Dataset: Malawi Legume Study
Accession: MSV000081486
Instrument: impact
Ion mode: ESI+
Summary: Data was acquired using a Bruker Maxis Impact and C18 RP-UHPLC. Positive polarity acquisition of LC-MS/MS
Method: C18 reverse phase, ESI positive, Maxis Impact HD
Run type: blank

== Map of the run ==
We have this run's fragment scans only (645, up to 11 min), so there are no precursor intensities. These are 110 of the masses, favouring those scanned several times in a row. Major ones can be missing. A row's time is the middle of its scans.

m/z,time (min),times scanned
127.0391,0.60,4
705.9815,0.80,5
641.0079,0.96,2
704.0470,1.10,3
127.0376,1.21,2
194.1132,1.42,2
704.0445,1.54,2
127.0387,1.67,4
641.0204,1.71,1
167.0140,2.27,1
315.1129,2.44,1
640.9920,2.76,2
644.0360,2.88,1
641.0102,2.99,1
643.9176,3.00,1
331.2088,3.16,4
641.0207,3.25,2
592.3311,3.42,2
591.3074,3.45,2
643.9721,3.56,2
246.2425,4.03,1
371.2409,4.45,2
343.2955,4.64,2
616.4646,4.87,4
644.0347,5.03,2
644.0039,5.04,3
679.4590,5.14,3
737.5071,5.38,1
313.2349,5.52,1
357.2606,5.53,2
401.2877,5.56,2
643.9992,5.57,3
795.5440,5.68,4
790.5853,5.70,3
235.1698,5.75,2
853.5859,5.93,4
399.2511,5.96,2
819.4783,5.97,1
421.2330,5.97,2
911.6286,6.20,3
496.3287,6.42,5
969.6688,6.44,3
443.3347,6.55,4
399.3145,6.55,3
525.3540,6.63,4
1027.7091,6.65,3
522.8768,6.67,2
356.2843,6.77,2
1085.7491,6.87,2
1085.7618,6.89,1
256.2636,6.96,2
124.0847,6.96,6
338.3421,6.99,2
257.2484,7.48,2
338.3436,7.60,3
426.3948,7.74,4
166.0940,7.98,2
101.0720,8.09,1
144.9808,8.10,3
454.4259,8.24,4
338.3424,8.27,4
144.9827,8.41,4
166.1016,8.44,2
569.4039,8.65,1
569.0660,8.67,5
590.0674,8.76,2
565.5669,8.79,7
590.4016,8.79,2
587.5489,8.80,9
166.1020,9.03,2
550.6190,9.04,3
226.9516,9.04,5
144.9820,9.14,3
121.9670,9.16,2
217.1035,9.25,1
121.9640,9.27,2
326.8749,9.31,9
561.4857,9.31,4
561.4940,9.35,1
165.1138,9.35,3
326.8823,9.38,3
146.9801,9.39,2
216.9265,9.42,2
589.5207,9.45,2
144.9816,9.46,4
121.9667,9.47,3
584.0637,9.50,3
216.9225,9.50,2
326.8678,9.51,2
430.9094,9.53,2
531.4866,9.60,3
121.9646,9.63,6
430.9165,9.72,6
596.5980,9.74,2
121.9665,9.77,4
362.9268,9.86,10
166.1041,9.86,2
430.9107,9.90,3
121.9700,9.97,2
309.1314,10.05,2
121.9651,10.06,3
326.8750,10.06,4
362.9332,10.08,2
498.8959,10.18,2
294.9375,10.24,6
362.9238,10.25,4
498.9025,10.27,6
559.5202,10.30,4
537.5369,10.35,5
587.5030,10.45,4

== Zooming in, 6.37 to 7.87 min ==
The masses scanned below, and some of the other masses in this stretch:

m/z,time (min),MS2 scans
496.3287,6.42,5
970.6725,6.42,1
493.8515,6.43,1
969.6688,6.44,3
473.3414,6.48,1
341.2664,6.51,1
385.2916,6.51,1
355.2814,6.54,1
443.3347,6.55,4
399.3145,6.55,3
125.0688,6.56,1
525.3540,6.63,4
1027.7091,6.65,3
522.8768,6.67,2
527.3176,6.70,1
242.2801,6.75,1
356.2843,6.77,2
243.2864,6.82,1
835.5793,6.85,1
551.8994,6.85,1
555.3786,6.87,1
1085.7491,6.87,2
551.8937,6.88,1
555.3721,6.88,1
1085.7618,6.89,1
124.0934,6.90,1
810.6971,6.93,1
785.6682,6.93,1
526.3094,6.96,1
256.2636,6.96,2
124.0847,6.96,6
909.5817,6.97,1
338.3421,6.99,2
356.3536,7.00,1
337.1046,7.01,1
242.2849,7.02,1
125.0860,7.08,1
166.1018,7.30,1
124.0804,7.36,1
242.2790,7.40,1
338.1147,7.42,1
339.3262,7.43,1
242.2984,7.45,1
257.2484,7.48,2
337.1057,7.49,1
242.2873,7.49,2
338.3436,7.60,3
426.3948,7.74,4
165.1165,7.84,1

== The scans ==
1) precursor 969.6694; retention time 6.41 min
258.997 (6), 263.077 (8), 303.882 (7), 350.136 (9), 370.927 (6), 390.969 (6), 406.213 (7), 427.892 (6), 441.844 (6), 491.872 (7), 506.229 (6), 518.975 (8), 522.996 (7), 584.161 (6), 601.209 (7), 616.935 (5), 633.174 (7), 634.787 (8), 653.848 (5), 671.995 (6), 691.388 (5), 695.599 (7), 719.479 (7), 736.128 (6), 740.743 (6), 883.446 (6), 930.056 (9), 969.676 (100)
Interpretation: The ion is C48H98NaO17+. This ion alone may not settle the call.

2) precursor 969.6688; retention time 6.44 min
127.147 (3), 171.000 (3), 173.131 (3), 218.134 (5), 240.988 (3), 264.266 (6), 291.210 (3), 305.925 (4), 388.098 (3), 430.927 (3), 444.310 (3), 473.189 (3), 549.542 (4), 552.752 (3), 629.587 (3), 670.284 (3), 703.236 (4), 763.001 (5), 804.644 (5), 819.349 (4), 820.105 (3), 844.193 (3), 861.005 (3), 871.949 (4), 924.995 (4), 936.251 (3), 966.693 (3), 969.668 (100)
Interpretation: Ion formula probably C48H98NaO17+. This ion alone may not settle the call.

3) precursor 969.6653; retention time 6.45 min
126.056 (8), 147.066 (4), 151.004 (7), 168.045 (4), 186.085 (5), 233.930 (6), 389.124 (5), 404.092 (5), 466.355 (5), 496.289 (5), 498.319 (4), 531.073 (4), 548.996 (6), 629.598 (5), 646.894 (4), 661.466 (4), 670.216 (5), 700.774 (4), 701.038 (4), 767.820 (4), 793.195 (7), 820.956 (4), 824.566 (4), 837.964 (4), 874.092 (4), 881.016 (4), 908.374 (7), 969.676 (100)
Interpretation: Ion formula probably C48H98NaO17+. This ion alone may not settle the call.

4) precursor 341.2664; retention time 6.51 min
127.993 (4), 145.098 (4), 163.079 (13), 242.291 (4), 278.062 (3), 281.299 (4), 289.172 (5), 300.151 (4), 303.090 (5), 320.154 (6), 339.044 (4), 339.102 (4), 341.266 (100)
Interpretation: Ion formula probably C20H37O4+. A better scan would help confirm this.

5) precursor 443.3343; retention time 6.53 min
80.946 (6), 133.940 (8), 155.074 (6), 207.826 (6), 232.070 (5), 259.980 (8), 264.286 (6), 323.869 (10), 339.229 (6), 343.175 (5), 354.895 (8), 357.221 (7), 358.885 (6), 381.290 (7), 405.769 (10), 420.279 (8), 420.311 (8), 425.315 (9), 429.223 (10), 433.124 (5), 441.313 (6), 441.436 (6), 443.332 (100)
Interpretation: Ion formula probably C23H48NaO6+. This ion alone may not settle the call.

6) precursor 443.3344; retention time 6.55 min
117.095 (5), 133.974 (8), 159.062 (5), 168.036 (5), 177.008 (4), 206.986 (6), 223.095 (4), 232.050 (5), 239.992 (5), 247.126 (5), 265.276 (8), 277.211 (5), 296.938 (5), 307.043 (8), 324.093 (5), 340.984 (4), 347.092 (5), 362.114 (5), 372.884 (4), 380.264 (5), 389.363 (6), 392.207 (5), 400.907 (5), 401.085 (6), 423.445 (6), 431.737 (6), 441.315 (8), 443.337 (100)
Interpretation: Ion formula probably C23H48NaO6+. This ion alone may not settle the call.

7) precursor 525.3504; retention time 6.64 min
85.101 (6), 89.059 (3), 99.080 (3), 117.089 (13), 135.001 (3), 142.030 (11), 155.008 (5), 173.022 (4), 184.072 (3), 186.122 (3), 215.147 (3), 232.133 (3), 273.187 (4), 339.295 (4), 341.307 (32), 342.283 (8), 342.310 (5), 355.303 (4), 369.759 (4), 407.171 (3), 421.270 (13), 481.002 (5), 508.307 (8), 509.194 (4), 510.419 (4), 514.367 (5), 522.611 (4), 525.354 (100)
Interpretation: By mass alone: 89.059 C4H9O2+, 85.101 C6H13+. No formula scored well. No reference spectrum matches.

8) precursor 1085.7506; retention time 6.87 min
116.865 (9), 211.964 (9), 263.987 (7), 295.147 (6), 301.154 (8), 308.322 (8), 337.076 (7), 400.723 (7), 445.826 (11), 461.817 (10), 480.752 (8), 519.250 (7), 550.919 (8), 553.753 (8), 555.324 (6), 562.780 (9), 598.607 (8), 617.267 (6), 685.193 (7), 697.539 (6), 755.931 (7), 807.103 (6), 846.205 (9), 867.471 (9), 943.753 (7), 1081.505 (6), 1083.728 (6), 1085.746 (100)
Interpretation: The ion is C54H110NaO19+. This ion alone may not settle the call.

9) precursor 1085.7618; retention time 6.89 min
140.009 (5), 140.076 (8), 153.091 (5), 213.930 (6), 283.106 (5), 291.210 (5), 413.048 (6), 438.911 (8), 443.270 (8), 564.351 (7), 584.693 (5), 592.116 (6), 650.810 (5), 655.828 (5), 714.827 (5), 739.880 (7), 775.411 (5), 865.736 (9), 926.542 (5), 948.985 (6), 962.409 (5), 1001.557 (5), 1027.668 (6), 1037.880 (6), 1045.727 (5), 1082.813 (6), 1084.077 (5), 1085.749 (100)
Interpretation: Ion formula probably C54H110NaO19+. This ion alone may not settle the call.

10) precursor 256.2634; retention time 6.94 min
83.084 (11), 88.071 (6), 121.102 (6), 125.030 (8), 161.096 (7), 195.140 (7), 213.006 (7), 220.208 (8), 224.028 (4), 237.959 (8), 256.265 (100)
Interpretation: Ion formula probably C16H34NO+. A better scan would help confirm this.

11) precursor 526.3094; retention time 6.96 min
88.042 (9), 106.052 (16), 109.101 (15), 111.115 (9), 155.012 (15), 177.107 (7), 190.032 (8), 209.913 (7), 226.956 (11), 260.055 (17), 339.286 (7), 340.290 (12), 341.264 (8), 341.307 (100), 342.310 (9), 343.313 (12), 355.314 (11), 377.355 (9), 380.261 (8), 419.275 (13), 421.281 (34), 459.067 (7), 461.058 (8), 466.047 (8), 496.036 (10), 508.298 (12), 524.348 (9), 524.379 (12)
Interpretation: Losses from the precursor: H2O to 508.298. By mass alone: 109.101 C8H13+. No formula scored well. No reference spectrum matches.

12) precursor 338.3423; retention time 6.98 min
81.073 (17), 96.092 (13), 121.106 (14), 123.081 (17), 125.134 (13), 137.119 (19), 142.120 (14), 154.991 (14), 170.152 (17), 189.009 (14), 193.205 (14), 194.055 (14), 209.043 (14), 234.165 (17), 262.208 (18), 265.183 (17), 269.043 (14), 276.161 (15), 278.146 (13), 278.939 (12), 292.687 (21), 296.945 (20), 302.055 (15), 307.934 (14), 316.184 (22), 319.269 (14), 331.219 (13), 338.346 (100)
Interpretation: The ion is C22H44NO+. A better scan would help confirm this.

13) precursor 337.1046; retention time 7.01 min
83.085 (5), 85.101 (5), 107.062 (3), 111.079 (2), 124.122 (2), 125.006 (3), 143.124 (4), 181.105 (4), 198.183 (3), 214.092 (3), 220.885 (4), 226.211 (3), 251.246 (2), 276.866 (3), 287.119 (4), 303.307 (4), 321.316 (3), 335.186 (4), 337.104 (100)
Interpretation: Ion formula probably C18H18NaO5+. A better scan would help confirm this.

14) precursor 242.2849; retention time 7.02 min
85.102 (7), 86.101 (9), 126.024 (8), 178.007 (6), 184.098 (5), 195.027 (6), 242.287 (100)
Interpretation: The ion is C16H36N+.

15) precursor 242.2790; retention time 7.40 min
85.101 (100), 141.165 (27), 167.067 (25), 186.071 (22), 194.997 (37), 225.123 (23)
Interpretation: No formula scored well. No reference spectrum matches.

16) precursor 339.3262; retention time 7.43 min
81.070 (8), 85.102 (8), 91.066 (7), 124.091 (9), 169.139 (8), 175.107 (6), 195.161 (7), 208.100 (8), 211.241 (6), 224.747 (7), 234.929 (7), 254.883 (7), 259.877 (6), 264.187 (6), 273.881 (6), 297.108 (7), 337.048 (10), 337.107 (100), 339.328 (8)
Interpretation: Fragments: 211.241 C15H31+, 85.102 C6H13+, 81.070 C6H9+. Ion formula probably C22H43O2+. Some main peaks are unassigned, so the spectrum may be mixed.

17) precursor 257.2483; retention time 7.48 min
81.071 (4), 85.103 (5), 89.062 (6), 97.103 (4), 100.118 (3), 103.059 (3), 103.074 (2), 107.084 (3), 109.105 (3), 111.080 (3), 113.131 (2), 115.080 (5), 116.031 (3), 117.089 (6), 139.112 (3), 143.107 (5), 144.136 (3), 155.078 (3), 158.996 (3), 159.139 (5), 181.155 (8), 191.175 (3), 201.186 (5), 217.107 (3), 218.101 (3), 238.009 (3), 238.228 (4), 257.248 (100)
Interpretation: Losses from the precursor: C4H8 to 201.186. Peaks explained: 201.186 C12H25O2+, 159.139 C9H19O2+, 143.107 C8H15O2+, 81.071 C6H9+. Ion formula probably C16H33O2+.

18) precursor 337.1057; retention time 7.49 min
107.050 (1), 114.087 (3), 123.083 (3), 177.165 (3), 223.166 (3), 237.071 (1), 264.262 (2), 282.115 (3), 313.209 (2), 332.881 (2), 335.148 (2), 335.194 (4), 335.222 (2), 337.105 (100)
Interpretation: Ion formula probably C18H18NaO5+. This ion alone may not settle the call.

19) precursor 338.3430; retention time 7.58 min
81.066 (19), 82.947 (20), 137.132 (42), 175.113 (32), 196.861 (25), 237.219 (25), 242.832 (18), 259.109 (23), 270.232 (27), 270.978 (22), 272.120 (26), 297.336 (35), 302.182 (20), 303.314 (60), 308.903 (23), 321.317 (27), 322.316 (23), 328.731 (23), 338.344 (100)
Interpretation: Losses from the precursor: NH3 to 321.317. Ion formula probably C22H44NO+. A better scan would help confirm this.

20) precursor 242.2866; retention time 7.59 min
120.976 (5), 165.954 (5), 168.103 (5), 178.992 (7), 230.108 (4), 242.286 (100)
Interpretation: Ion formula probably C16H36N+. A better scan would help confirm this.

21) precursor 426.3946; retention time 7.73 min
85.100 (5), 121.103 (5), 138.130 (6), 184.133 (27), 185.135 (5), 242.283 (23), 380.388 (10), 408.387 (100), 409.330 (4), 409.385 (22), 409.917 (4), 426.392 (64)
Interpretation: Losses from the precursor: CH2O2 to 380.388. The ion is C26H52NO3+. A better scan would help confirm this. (p = 0.97)

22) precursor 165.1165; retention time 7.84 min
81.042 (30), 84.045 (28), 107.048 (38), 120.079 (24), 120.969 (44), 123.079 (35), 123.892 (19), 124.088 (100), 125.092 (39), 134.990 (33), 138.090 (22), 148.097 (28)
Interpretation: No formula scored well. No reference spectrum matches.

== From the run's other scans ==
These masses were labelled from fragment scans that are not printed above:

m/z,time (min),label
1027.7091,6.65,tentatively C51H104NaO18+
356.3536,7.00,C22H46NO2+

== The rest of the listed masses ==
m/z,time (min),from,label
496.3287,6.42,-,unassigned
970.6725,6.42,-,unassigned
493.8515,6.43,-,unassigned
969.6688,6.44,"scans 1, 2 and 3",probably C48H98NaO17+
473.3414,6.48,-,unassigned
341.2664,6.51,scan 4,tentatively C20H37O4+
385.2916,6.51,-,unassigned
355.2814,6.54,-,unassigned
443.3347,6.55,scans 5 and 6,tentatively C23H48NaO6+
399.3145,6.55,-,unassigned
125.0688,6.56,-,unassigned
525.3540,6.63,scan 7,unassigned
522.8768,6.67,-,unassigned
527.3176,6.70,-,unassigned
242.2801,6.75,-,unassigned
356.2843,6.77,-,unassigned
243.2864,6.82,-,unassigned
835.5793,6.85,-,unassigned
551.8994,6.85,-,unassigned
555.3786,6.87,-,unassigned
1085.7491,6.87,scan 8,probably C54H110NaO19+
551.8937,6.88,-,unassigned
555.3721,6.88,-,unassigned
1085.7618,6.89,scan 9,tentatively C54H110NaO19+
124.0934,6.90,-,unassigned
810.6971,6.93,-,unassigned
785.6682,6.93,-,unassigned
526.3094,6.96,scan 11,unassigned
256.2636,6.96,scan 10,tentatively C16H34NO+
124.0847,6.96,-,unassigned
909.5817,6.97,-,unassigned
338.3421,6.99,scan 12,probably C22H44NO+
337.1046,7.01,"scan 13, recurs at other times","tentatively C18H18NaO5+ (perhaps background, or a peak's tail)"
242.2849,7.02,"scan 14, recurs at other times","probably C16H36N+ (perhaps background, or a peak's tail)"
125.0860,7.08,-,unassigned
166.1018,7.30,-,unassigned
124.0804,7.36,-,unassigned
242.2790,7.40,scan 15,unassigned
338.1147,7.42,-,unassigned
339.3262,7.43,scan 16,tentatively C22H43O2+ (the spectrum may be mixed)
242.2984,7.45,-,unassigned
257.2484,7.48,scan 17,tentatively C16H33O2+
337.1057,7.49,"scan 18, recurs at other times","tentatively C18H18NaO5+ (perhaps background, or a peak's tail)"
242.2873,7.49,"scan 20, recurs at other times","tentatively C16H36N+ (perhaps background, or a peak's tail)"
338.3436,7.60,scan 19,tentatively C22H44NO+
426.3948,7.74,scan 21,probably C26H52NO3+
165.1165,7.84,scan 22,unassigned